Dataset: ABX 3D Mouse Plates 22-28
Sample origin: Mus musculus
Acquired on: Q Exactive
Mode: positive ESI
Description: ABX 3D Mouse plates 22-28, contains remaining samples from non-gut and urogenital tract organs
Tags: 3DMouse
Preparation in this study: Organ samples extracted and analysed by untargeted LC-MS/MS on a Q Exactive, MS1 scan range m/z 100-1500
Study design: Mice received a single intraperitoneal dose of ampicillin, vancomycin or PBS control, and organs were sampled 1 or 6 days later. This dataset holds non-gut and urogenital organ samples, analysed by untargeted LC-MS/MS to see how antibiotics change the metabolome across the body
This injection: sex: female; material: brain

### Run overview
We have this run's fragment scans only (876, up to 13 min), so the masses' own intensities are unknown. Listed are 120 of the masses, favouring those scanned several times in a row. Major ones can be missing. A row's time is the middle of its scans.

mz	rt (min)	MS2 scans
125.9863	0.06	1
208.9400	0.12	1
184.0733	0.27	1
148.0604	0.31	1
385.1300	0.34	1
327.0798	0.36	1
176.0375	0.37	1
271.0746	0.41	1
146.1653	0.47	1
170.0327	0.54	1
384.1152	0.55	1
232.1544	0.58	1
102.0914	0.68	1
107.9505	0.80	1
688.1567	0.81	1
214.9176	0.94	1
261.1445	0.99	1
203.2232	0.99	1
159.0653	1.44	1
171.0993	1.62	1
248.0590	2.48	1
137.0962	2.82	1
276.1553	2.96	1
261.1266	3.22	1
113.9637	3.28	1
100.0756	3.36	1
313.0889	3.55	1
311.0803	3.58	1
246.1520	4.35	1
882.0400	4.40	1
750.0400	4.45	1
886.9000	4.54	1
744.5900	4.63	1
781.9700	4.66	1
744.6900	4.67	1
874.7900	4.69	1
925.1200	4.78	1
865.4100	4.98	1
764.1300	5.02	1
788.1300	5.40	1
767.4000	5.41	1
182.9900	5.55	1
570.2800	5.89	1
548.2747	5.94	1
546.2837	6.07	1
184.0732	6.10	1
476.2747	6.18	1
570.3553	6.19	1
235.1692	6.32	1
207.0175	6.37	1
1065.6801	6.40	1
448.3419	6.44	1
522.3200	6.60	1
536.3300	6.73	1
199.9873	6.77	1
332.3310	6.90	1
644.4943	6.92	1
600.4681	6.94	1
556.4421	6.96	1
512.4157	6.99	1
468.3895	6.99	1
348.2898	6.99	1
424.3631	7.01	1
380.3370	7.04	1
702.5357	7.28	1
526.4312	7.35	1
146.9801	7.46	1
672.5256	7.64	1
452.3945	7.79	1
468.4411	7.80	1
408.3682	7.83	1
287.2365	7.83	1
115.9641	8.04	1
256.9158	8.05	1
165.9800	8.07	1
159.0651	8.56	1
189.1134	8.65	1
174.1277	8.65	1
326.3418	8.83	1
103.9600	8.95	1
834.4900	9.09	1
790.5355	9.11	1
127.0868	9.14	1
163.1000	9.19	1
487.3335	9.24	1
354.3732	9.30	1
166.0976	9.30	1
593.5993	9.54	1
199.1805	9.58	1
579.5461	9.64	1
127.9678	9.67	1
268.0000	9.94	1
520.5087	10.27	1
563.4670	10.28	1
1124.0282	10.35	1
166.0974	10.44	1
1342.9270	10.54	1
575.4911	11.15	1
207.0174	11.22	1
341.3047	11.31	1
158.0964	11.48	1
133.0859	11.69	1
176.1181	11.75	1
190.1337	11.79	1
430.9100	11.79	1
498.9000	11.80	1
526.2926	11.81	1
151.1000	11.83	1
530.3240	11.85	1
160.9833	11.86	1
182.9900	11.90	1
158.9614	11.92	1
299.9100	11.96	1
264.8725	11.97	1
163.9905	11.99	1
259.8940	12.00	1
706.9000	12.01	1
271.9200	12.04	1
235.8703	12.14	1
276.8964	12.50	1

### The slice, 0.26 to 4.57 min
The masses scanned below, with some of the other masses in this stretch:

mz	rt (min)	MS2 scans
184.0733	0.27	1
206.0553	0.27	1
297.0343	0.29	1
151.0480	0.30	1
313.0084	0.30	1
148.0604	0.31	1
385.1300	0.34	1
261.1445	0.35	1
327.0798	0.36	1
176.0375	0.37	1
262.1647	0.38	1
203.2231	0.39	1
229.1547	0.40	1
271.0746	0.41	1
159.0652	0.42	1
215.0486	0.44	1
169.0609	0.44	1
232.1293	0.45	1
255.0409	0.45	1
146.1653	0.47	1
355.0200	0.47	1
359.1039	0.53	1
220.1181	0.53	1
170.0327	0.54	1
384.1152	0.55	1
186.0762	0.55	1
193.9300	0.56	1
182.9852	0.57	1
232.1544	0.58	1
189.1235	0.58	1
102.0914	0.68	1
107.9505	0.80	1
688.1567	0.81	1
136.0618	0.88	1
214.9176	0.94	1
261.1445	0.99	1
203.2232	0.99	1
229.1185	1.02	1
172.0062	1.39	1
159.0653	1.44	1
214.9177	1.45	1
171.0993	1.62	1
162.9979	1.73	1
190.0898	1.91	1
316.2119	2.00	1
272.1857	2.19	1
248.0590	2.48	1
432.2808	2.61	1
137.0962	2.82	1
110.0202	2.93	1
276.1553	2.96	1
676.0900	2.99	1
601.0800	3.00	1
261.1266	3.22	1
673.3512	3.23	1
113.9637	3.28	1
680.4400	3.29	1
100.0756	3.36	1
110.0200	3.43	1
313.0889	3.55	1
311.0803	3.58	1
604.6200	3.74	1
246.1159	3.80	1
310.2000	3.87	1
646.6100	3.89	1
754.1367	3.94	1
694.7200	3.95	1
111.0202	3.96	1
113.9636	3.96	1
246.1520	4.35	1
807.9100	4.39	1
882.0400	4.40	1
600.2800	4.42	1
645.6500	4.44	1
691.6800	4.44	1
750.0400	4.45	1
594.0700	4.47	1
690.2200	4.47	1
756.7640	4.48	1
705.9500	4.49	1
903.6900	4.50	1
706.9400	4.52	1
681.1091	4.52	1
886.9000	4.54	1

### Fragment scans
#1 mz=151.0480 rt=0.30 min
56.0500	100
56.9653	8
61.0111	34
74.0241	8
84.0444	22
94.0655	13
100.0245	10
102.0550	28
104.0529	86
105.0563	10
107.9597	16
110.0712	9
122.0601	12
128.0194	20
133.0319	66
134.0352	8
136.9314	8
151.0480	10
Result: By mass alone: 102.0550 C4H8NO2+, 84.0444 C4H6NO+, 74.0241 C2H4NO2+, 56.0500 C3H6N+. Possible markers: 84.0444 (glutamate or glutamine fragment). Formula: undetermined. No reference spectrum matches.

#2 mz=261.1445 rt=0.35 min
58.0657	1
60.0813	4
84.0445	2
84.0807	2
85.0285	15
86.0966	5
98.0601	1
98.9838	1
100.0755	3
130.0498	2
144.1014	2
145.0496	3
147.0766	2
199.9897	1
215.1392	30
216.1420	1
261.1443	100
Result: Composition C11H21N2O5+; not identified further. (p = 1.00).
Peaks:
  58.0657 C3H8N+
  60.0813 C3H10N+
  84.0445 C4H6NO+ loss of C7H15NO4
  84.0807 C5H10N+ loss of C6H11NO5
  85.0285 C4H5O2+ loss of C7H16N2O3
  86.0966 C5H12N+ loss of C6H9NO5
  100.0755 C5H10NO+ loss of C6H11NO4
  130.0498 C5H8NO3+ loss of C6H13NO2
  144.1014 C7H14NO2+ loss of C4H7NO3
  145.0496 C6H9O4+ loss of C5H12N2O
  147.0766 C5H11N2O3+ loss of C6H10O2
  215.1392 C10H19N2O3+ loss of CH2O2
  261.1443 C11H21N2O5+ (precursor)

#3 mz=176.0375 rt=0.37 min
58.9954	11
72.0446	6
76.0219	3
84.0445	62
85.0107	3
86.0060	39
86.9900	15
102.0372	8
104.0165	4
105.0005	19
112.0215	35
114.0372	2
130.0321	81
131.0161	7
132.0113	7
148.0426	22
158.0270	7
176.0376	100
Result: Composition C6H10NO3S+; not identified further. (p = 1.00). Likely class: Carboxylic acids and derivatives.
Peaks:
  58.9954 C2H3S+ loss of C4H7NO3
  72.0446 C3H6NO+ loss of C3H4O2S
  84.0445 C4H6NO+ loss of C2H4O2S
  86.0060 C3H4NS+ loss of C3H6O3
  86.9900 C3H3OS+ loss of C3H7NO2
  102.0372 C4H8NS+ loss of C2H2O3
  104.0165 C3H6NOS+ loss of C3H4O2
  105.0005 C3H5O2S+ loss of C3H5NO
  112.0215 C5H6NS+ loss of CH2O2 + H2O
  130.0321 C5H8NOS+ loss of CH2O2
  131.0161 C5H7O2S+ loss of CH3NO
  132.0113 C4H6NO2S+ loss of C2H4O
  148.0426 C5H10NO2S+ loss of CO
  158.0270 C6H8NO2S+ loss of H2O
  176.0376 C6H10NO3S+ (precursor)
Structure candidates, most likely first:
  2-acetyl-1,3-thiazolidine-4-carboxylic acid, CC(=O)C1NC(C(=O)O)CS1 as [M+H]+: 35%
  2-(1,2-dihydroxyethyl)-1,3-thiazolidine-4-carboxylic acid, O=C(O)C1CSC(C(O)CO)N1 as [M+H-H2O]+: 4%
  O=CCC1NC(C(=O)O)CS1 as [M+H]+ (in silico): 3%
  not listed: 58%

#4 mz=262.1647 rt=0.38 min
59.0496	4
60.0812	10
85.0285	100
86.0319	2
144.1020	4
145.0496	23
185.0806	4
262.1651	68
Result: Fragments are those of a acylcarnitine. Mass fits CAR 5:0;O, C12H23NO5, as [M+H]+.
Peaks:
  59.0496 C3H7O+
  60.0812 C3H10N+
  85.0285 C4H5O2+ loss of C8H19NO3
  145.0496 C6H9O4+ loss of C6H15NO
  262.1651 C12H24NO5+ (precursor)

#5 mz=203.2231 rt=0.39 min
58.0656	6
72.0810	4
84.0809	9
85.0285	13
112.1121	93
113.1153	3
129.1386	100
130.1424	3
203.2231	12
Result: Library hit: Spermine; C10H26N4; [M+H]+; NCCCNCCCCNCCCN. Class: Organic nitrogen compounds / Organonitrogen compounds.
Peaks:
  58.0656 C3H8N+ loss of C7H19N3
  72.0810 C4H10N+ loss of C6H17N3
  84.0809 C5H10N+
  129.1386 C7H17N2+ from *CCCCNCCCN
  203.2231 C10H27N4+ (precursor)

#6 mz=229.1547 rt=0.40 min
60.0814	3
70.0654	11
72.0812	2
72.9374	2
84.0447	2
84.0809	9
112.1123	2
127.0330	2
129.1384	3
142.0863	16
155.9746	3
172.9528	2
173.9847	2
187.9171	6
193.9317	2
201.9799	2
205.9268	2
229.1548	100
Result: Composition C11H21N2O3+; not identified further. (p = 0.94).
Peaks:
  60.0814 C3H10N+ loss of C8H11NO3
  70.0654 C4H8N+ loss of C7H13NO3
  72.0812 C4H10N+ loss of C7H11NO3
  84.0447 C4H6NO+ loss of C7H15NO2
  84.0809 C5H10N+ loss of C6H11NO3
  112.1123 C7H14N+ loss of C4H7NO3
  129.1384 C7H17N2+ loss of C4H4O3
  142.0863 C7H12NO2+ loss of C4H9NO
  229.1548 C11H21N2O3+ (precursor)

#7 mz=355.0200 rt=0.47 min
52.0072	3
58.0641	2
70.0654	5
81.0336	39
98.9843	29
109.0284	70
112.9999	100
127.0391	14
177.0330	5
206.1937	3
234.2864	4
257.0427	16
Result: Ion C7H17O12P2+, likely [M+H]+ of C7H16O12P2; structure open. (p = 0.99). Likely class: Organooxygen compounds.
Peaks:
  81.0336 C5H5O+
  98.9843 H4O4P+
  109.0284 C6H5O2+
  112.9999 CH6O4P+
  127.0391 C6H7O3+
  257.0427 C7H14O8P+ loss of H3PO4
Structure candidates for C7H16O12P2 [M+H]+, most likely first:
  COP(=O)(O)OC1C(O)C(O)C(O)C(O)C1OP(=O)(O)O (in silico): 11%
  COP(=O)(O)OC1C(O)C(O)C(OP(=O)(O)O)C(O)C1O (in silico): 5%
  COP(=O)(O)OC1C(O)C(O)C(O)C(OP(=O)(O)O)C1O (in silico): 5%
  not listed: 79%

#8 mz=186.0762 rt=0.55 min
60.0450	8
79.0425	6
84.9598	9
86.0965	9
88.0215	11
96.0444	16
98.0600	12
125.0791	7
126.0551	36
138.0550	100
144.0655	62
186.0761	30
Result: Composition C8H12NO4+; not identified further. (p = 1.00). Likely class: Organooxygen compounds.
Peaks:
  60.0450 C2H6NO+ loss of C6H6O3
  86.0965 C5H12N+ loss of C3O4
  96.0444 C5H6NO+ loss of C3H6O3
  98.0600 C5H8NO+ loss of C3H4O3
  126.0551 C6H8NO2+ loss of C2H4O2
  138.0550 C7H8NO2+ loss of CH4O2
  144.0655 C6H10NO3+ loss of C2H2O
  186.0761 C8H12NO4+ (precursor)

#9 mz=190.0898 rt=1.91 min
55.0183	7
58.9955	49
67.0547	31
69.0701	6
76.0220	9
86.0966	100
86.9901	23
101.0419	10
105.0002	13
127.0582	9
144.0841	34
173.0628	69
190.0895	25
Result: Ion C8H16NO2S+, likely [M+H]+ of C8H15NO2S; structure open. (p = 1.00). Likely class: Carboxylic acids and derivatives.
Peaks:
  55.0183 C3H3O+ loss of C5H13NOS
  58.9955 C2H3S+ loss of C6H13NO2
  67.0547 C5H7+ loss of C3H9NO2S
  69.0701 C5H9+ loss of C3H7NO2S
  76.0220 C2H6NS+ loss of C6H10O2
  86.0966 C5H12N+ loss of C3H4O2S
  86.9901 C3H3OS+ loss of C5H13NO
  101.0419 C5H9S+ loss of C3H7NO2
  105.0002 C3H5O2S+ loss of C5H11N
  127.0582 C7H11S+ loss of CH5NO2
  144.0841 C7H14NS+ loss of CH2O2
  173.0628 C8H13O2S+ loss of NH3
  190.0895 C8H16NO2S+ (precursor)
Structure candidates for C8H15NO2S [M+H]+, most likely first:
  2-(2-methylpropyl)-1,3-thiazolidine-4-carboxylic acid, CC(C)CC1NC(C(=O)O)CS1: 35%
  2-butyl-1,3-thiazolidine-4-carboxylic acid, CCCCC1NC(C(=O)O)CS1: 17%
  2-butan-2-yl-1,3-thiazolidine-4-carboxylic acid, CCC(C)C1NC(C(=O)O)CS1: 3%
  not listed: 45%

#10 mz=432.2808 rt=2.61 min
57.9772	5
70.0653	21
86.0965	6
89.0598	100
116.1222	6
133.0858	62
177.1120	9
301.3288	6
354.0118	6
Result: Composition C18H42NO10+; not identified further. (p = 1.00). Likely class: Organooxygen compounds.
Peaks:
  89.0598 C4H9O2+
  133.0858 C6H13O3+
  177.1120 C8H17O4+

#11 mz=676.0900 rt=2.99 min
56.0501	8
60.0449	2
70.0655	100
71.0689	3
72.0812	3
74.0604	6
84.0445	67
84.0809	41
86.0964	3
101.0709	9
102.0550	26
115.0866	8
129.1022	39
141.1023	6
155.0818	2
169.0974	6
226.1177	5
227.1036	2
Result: By mass alone: 169.0974 C8H13N2O2+, 141.1023 C7H13N2O+, 129.1022 C6H13N2O+, 115.0866 C5H11N2O+, 102.0550 C4H8NO2+, 101.0709 C4H9N2O+, 84.0809 C5H10N+, 84.0445 C4H6NO+, 74.0604 C3H8NO+, 70.0655 C4H8N+, 56.0501 C3H6N+. Possible markers: 84.0809 (lysine or pipecolate immonium), 84.0445 (glutamate or glutamine fragment), 70.0655 (proline immonium). Formula: undetermined. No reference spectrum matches.

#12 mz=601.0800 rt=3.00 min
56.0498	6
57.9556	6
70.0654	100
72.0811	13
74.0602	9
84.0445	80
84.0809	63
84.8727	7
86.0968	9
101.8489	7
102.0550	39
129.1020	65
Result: By mass alone: 129.1020 C6H13N2O+, 102.0550 C4H8NO2+, 86.0968 C5H12N+, 84.0809 C5H10N+, 84.0445 C4H6NO+, 74.0602 C3H8NO+, 72.0811 C4H10N+, 70.0654 C4H8N+, 56.0498 C3H6N+. Possible markers: 84.0809 (lysine or pipecolate immonium), 84.0445 (glutamate or glutamine fragment), 70.0654 (proline immonium). Formula: undetermined. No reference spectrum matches.

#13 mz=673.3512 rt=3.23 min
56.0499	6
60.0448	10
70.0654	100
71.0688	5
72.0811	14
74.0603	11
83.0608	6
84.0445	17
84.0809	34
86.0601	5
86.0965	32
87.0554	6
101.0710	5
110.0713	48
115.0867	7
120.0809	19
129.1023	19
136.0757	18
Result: By mass alone: 136.0757 C8H10NO+, 129.1023 C6H13N2O+, 120.0809 C8H10N+, 115.0867 C5H11N2O+, 110.0713 C5H8N3+, 101.0710 C4H9N2O+, 87.0554 C3H7N2O+, 86.0965 C5H12N+, 86.0601 C4H8NO+, 84.0809 C5H10N+, 84.0445 C4H6NO+, 83.0608 C4H7N2+, 74.0603 C3H8NO+, 72.0811 C4H10N+, 70.0654 C4H8N+, 60.0448 C2H6NO+, 56.0499 C3H6N+. Possible markers: 136.0757 (tyrosine immonium), 120.0809 (phenylalanine immonium), 110.0713 (histidine immonium). Formula: undetermined. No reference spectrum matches.

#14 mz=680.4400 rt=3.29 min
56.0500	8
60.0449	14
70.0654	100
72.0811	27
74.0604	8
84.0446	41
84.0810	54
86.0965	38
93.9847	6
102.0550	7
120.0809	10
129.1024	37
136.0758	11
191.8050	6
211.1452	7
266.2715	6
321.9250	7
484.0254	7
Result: By mass alone: 136.0758 C8H10NO+, 129.1024 C6H13N2O+, 120.0809 C8H10N+, 102.0550 C4H8NO2+, 86.0965 C5H12N+, 84.0810 C5H10N+, 84.0446 C4H6NO+, 74.0604 C3H8NO+, 72.0811 C4H10N+, 70.0654 C4H8N+, 60.0449 C2H6NO+, 56.0500 C3H6N+. Possible markers: 86.0965 (leucine or isoleucine immonium), 84.0810 (lysine or pipecolate immonium), 84.0446 (glutamate or glutamine fragment). Formula: undetermined. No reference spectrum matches.

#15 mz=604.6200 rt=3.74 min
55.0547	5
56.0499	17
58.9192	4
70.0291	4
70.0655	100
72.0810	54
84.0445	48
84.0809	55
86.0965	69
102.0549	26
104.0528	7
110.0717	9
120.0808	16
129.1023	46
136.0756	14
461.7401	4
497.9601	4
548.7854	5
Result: By mass alone: 136.0756 C8H10NO+, 129.1023 C6H13N2O+, 120.0808 C8H10N+, 110.0717 C5H8N3+, 102.0549 C4H8NO2+, 86.0965 C5H12N+, 84.0809 C5H10N+, 84.0445 C4H6NO+, 72.0810 C4H10N+, 70.0655 C4H8N+, 56.0499 C3H6N+. Possible markers: 120.0808 (phenylalanine immonium), 86.0965 (leucine or isoleucine immonium), 84.0809 (lysine or pipecolate immonium). Formula: undetermined. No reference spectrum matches.

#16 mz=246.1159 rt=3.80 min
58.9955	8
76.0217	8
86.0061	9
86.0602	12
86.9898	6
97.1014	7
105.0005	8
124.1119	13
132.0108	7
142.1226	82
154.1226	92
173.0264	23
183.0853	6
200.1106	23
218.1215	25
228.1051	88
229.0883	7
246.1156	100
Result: Composition C11H20NO3S+; not identified further. (p = 0.98). Likely class: Carboxylic acids and derivatives.
Peaks:
  58.9955 C2H3S+ loss of C9H17NO3
  76.0217 C2H6NS+ loss of C9H14O3
  86.0061 C3H4NS+ loss of C8H16O3
  86.0602 C4H8NO+ loss of C7H12O2S
  86.9898 C3H3OS+ loss of C8H17NO2
  97.1014 C7H13+ loss of C4H7NO3S
  105.0005 C3H5O2S+ loss of C8H15NO
  124.1119 C8H14N+ loss of C3H6O3S
  132.0108 C4H6NO2S+ loss of C7H14O
  142.1226 C8H16NO+ loss of C3H4O2S
  154.1226 C9H16NO+ loss of C2H4O2S
  173.0264 C7H9O3S+ loss of C4H11N
  200.1106 C10H18NOS+ loss of CH2O2
  218.1215 C10H20NO2S+ loss of CO
  228.1051 C11H18NO2S+ loss of H2O
  246.1156 C11H20NO3S+ (precursor)

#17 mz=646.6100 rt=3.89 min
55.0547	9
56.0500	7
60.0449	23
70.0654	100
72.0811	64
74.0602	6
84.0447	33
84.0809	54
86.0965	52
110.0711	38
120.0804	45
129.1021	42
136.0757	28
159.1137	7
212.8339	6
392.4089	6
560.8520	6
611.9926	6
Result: By mass alone: 136.0757 C8H10NO+, 129.1021 C6H13N2O+, 120.0804 C8H10N+, 110.0711 C5H8N3+, 86.0965 C5H12N+, 84.0809 C5H10N+, 84.0447 C4H6NO+, 74.0602 C3H8NO+, 72.0811 C4H10N+, 70.0654 C4H8N+, 60.0449 C2H6NO+, 56.0500 C3H6N+, 55.0547 C4H7+. Possible markers: 136.0757 (tyrosine immonium), 120.0804 (phenylalanine immonium), 110.0711 (histidine immonium). Formula: undetermined. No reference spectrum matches.

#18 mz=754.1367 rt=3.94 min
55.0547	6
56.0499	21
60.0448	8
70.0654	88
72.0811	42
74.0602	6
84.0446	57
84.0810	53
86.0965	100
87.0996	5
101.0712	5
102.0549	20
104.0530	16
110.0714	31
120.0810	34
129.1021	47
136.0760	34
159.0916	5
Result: By mass alone: 159.0916 C10H11N2+, 136.0760 C8H10NO+, 129.1021 C6H13N2O+, 120.0810 C8H10N+, 110.0714 C5H8N3+, 102.0549 C4H8NO2+, 101.0712 C4H9N2O+, 86.0965 C5H12N+, 84.0810 C5H10N+, 84.0446 C4H6NO+, 74.0602 C3H8NO+, 72.0811 C4H10N+, 70.0654 C4H8N+, 60.0448 C2H6NO+, 56.0499 C3H6N+, 55.0547 C4H7+. Possible markers: 136.0760 (tyrosine immonium), 120.0810 (phenylalanine immonium), 110.0714 (histidine immonium). Candidate ion formulas, none certain: C33H28N3O18+, score 0.09. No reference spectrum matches.

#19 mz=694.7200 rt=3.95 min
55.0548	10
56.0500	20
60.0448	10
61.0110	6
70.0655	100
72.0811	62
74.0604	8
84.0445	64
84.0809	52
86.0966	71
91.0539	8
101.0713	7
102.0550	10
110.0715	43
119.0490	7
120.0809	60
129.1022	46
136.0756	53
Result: By mass alone: 136.0756 C8H10NO+, 129.1022 C6H13N2O+, 120.0809 C8H10N+, 110.0715 C5H8N3+, 102.0550 C4H8NO2+, 101.0713 C4H9N2O+, 91.0539 C7H7+, 86.0966 C5H12N+, 84.0809 C5H10N+, 84.0445 C4H6NO+, 74.0604 C3H8NO+, 72.0811 C4H10N+, 70.0655 C4H8N+, 60.0448 C2H6NO+, 56.0500 C3H6N+, 55.0548 C4H7+. Possible markers: 136.0756 (tyrosine immonium), 120.0809 (phenylalanine immonium), 110.0715 (histidine immonium). Formula: undetermined. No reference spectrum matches.

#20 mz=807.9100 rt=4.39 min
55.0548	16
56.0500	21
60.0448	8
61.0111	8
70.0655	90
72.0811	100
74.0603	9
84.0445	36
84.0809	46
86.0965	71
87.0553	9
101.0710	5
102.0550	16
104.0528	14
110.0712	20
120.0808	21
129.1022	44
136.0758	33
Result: By mass alone: 136.0758 C8H10NO+, 129.1022 C6H13N2O+, 120.0808 C8H10N+, 110.0712 C5H8N3+, 102.0550 C4H8NO2+, 101.0710 C4H9N2O+, 87.0553 C3H7N2O+, 86.0965 C5H12N+, 84.0809 C5H10N+, 84.0445 C4H6NO+, 74.0603 C3H8NO+, 72.0811 C4H10N+, 70.0655 C4H8N+, 60.0448 C2H6NO+, 56.0500 C3H6N+, 55.0548 C4H7+. Possible markers: 136.0758 (tyrosine immonium), 120.0808 (phenylalanine immonium), 110.0712 (histidine immonium). Formula: undetermined. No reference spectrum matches.

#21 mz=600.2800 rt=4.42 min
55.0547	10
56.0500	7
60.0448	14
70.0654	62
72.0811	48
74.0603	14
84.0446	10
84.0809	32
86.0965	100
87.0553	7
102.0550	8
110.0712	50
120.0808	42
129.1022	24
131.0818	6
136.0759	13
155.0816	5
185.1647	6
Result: By mass alone: 155.0816 C7H11N2O2+, 136.0759 C8H10NO+, 131.0818 C5H11N2O2+, 129.1022 C6H13N2O+, 120.0808 C8H10N+, 110.0712 C5H8N3+, 102.0550 C4H8NO2+, 87.0553 C3H7N2O+, 86.0965 C5H12N+, 84.0809 C5H10N+, 84.0446 C4H6NO+, 74.0603 C3H8NO+, 72.0811 C4H10N+, 70.0654 C4H8N+, 60.0448 C2H6NO+, 56.0500 C3H6N+, 55.0547 C4H7+. Possible markers: 120.0808 (phenylalanine immonium), 110.0712 (histidine immonium), 86.0965 (leucine or isoleucine immonium). Formula: undetermined. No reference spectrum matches.

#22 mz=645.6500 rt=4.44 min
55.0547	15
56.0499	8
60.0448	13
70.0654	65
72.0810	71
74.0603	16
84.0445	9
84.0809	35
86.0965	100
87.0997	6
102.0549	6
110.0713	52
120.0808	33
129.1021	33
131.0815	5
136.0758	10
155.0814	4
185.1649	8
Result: By mass alone: 136.0758 C8H10NO+, 129.1021 C6H13N2O+, 120.0808 C8H10N+, 110.0713 C5H8N3+, 102.0549 C4H8NO2+, 86.0965 C5H12N+, 84.0809 C5H10N+, 84.0445 C4H6NO+, 74.0603 C3H8NO+, 72.0810 C4H10N+, 70.0654 C4H8N+, 60.0448 C2H6NO+, 56.0499 C3H6N+, 55.0547 C4H7+. Possible markers: 120.0808 (phenylalanine immonium), 110.0713 (histidine immonium), 86.0965 (leucine or isoleucine immonium). Formula: undetermined. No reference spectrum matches.

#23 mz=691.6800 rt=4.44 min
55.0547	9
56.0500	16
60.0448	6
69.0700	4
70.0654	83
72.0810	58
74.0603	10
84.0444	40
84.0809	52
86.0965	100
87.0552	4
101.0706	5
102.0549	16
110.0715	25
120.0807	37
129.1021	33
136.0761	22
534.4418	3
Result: By mass alone: 136.0761 C8H10NO+, 129.1021 C6H13N2O+, 120.0807 C8H10N+, 110.0715 C5H8N3+, 102.0549 C4H8NO2+, 86.0965 C5H12N+, 84.0809 C5H10N+, 84.0444 C4H6NO+, 74.0603 C3H8NO+, 72.0810 C4H10N+, 70.0654 C4H8N+, 60.0448 C2H6NO+, 56.0500 C3H6N+, 55.0547 C4H7+. Possible markers: 136.0761 (tyrosine immonium), 120.0807 (phenylalanine immonium), 110.0715 (histidine immonium). Formula: undetermined. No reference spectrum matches.

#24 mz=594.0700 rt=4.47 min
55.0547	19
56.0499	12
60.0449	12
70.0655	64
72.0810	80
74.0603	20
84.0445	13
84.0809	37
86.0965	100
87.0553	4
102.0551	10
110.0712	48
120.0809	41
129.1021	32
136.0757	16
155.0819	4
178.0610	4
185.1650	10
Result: By mass alone: 136.0757 C8H10NO+, 129.1021 C6H13N2O+, 120.0809 C8H10N+, 110.0712 C5H8N3+, 102.0551 C4H8NO2+, 86.0965 C5H12N+, 84.0809 C5H10N+, 84.0445 C4H6NO+, 74.0603 C3H8NO+, 72.0810 C4H10N+, 70.0655 C4H8N+, 60.0449 C2H6NO+, 56.0499 C3H6N+, 55.0547 C4H7+. Possible markers: 136.0757 (tyrosine immonium), 120.0809 (phenylalanine immonium), 110.0712 (histidine immonium). Formula: undetermined. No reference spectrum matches.

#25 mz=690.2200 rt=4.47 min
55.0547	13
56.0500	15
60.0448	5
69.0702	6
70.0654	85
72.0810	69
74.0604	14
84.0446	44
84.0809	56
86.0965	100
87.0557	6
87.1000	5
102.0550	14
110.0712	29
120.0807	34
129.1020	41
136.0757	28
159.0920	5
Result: By mass alone: 159.0920 C10H11N2+, 136.0757 C8H10NO+, 129.1020 C6H13N2O+, 120.0807 C8H10N+, 110.0712 C5H8N3+, 102.0550 C4H8NO2+, 87.0557 C3H7N2O+, 86.0965 C5H12N+, 84.0809 C5H10N+, 84.0446 C4H6NO+, 74.0604 C3H8NO+, 72.0810 C4H10N+, 70.0654 C4H8N+, 69.0702 C5H9+, 60.0448 C2H6NO+, 56.0500 C3H6N+, 55.0547 C4H7+. Possible markers: 136.0757 (tyrosine immonium), 120.0807 (phenylalanine immonium), 110.0712 (histidine immonium). Candidate ion formulas, none certain: C24H40N3O20+, score 0.21. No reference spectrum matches.

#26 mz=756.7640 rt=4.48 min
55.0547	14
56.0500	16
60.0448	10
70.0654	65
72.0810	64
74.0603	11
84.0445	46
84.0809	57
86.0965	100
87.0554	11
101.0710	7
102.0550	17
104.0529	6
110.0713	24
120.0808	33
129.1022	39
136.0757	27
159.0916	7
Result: By mass alone: 159.0916 C10H11N2+, 136.0757 C8H10NO+, 129.1022 C6H13N2O+, 120.0808 C8H10N+, 110.0713 C5H8N3+, 102.0550 C4H8NO2+, 101.0710 C4H9N2O+, 87.0554 C3H7N2O+, 86.0965 C5H12N+, 84.0809 C5H10N+, 84.0445 C4H6NO+, 74.0603 C3H8NO+, 72.0810 C4H10N+, 70.0654 C4H8N+, 60.0448 C2H6NO+, 56.0500 C3H6N+, 55.0547 C4H7+. Possible markers: 136.0757 (tyrosine immonium), 120.0808 (phenylalanine immonium), 110.0713 (histidine immonium). Formula: undetermined. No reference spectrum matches.

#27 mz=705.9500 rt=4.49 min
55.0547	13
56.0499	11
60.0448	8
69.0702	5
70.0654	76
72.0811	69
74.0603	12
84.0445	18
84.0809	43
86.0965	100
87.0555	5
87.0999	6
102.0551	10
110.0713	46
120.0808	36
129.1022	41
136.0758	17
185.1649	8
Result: By mass alone: 136.0758 C8H10NO+, 129.1022 C6H13N2O+, 120.0808 C8H10N+, 110.0713 C5H8N3+, 102.0551 C4H8NO2+, 86.0965 C5H12N+, 84.0809 C5H10N+, 84.0445 C4H6NO+, 74.0603 C3H8NO+, 72.0811 C4H10N+, 70.0654 C4H8N+, 60.0448 C2H6NO+, 56.0499 C3H6N+, 55.0547 C4H7+. Possible markers: 136.0758 (tyrosine immonium), 120.0808 (phenylalanine immonium), 110.0713 (histidine immonium). Formula: undetermined. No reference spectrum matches.

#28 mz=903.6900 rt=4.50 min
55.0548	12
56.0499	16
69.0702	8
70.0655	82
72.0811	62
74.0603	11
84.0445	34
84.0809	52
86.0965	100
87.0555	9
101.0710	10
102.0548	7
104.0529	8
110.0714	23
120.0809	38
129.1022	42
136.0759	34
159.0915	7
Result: By mass alone: 159.0915 C10H11N2+, 136.0759 C8H10NO+, 129.1022 C6H13N2O+, 120.0809 C8H10N+, 110.0714 C5H8N3+, 102.0548 C4H8NO2+, 101.0710 C4H9N2O+, 87.0555 C3H7N2O+, 86.0965 C5H12N+, 84.0809 C5H10N+, 84.0445 C4H6NO+, 74.0603 C3H8NO+, 72.0811 C4H10N+, 70.0655 C4H8N+, 69.0702 C5H9+, 56.0499 C3H6N+, 55.0548 C4H7+. Possible markers: 136.0759 (tyrosine immonium), 120.0809 (phenylalanine immonium), 110.0714 (histidine immonium). Formula: undetermined. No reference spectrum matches.

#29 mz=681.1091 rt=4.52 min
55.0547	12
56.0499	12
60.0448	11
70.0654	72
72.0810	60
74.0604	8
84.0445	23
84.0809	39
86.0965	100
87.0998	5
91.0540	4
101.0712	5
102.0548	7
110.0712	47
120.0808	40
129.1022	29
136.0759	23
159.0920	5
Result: By mass alone: 136.0759 C8H10NO+, 129.1022 C6H13N2O+, 120.0808 C8H10N+, 110.0712 C5H8N3+, 102.0548 C4H8NO2+, 86.0965 C5H12N+, 84.0809 C5H10N+, 84.0445 C4H6NO+, 74.0604 C3H8NO+, 72.0810 C4H10N+, 70.0654 C4H8N+, 60.0448 C2H6NO+, 56.0499 C3H6N+, 55.0547 C4H7+. Possible markers: 136.0759 (tyrosine immonium), 120.0808 (phenylalanine immonium), 110.0712 (histidine immonium). Formula: undetermined. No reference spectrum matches.

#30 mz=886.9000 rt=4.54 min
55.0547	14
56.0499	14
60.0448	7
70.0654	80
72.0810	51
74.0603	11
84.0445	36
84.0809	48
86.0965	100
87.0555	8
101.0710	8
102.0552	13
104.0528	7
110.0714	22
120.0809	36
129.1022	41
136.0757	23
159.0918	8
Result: By mass alone: 159.0918 C10H11N2+, 136.0757 C8H10NO+, 129.1022 C6H13N2O+, 120.0809 C8H10N+, 110.0714 C5H8N3+, 102.0552 C4H8NO2+, 101.0710 C4H9N2O+, 87.0555 C3H7N2O+, 86.0965 C5H12N+, 84.0809 C5H10N+, 84.0445 C4H6NO+, 74.0603 C3H8NO+, 72.0810 C4H10N+, 70.0654 C4H8N+, 60.0448 C2H6NO+, 56.0499 C3H6N+, 55.0547 C4H7+. Possible markers: 136.0757 (tyrosine immonium), 120.0809 (phenylalanine immonium), 110.0714 (histidine immonium). Formula: undetermined. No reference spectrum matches.

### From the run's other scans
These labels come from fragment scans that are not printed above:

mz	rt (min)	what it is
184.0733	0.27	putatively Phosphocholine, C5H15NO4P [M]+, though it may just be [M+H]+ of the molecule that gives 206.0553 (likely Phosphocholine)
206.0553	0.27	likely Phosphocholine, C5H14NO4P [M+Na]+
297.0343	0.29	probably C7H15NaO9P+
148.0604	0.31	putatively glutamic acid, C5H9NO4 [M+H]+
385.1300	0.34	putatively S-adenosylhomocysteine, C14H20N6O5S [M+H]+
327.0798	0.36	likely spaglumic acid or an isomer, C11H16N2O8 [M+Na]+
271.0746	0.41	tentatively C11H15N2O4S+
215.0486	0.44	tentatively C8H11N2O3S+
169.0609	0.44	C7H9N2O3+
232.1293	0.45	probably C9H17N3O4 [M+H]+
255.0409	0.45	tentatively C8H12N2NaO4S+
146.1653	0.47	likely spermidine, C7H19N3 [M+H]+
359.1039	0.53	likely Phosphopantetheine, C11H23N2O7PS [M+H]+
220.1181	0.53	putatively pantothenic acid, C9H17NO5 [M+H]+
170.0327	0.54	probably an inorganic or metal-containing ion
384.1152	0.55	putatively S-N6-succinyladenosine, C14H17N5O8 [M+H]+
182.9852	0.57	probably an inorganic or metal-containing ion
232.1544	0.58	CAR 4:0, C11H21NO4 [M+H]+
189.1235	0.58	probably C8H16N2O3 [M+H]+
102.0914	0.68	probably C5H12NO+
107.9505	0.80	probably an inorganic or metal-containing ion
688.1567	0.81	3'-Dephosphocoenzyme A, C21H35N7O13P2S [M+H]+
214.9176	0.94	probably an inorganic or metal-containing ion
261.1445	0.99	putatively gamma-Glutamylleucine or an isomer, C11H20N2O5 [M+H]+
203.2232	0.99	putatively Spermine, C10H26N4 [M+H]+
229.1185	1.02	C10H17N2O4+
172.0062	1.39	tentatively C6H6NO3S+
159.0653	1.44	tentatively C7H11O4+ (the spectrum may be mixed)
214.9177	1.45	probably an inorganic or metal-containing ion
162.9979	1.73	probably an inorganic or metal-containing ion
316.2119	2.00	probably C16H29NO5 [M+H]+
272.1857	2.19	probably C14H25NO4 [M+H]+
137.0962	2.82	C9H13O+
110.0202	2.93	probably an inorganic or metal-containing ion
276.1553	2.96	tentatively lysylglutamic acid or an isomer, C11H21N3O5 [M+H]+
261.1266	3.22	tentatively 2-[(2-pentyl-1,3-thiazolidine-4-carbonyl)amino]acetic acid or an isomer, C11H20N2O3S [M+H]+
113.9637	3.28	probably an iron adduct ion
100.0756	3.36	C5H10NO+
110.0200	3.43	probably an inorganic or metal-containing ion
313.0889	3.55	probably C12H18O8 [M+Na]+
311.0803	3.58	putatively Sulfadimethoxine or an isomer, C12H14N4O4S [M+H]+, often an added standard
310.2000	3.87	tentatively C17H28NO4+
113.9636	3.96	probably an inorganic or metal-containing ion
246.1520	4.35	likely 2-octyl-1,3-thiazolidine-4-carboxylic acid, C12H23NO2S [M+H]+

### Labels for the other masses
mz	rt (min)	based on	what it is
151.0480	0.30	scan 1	no label
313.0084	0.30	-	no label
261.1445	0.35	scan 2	C11H21N2O5+
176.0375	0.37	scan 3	C6H10NO3S+
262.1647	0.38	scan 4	CAR 5:0;O, C12H23NO5 [M+H]+
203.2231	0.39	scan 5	putatively Spermine, C10H26N4 [M+H]+
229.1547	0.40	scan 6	C11H21N2O3+
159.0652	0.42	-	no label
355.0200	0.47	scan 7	probably C7H16O12P2 [M+H]+
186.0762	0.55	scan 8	C8H12NO4+
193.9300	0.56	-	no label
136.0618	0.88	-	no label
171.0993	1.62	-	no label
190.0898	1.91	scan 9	probably C8H15NO2S [M+H]+
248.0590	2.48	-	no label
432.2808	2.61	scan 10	C18H42NO10+
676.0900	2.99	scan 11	no label
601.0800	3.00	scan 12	no label
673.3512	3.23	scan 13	no label
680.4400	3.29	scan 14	no label
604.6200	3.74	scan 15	no label
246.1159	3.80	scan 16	C11H20NO3S+
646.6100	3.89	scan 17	no label
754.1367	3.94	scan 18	no label
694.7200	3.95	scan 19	no label
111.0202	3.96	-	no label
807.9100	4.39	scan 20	no label
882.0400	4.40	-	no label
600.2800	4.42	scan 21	no label
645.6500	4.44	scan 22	no label
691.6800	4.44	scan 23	no label
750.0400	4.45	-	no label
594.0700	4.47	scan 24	no label
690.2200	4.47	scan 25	no label
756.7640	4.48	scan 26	no label
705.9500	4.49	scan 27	no label
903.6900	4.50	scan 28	no label
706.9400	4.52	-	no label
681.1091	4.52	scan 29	no label
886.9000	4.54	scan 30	no label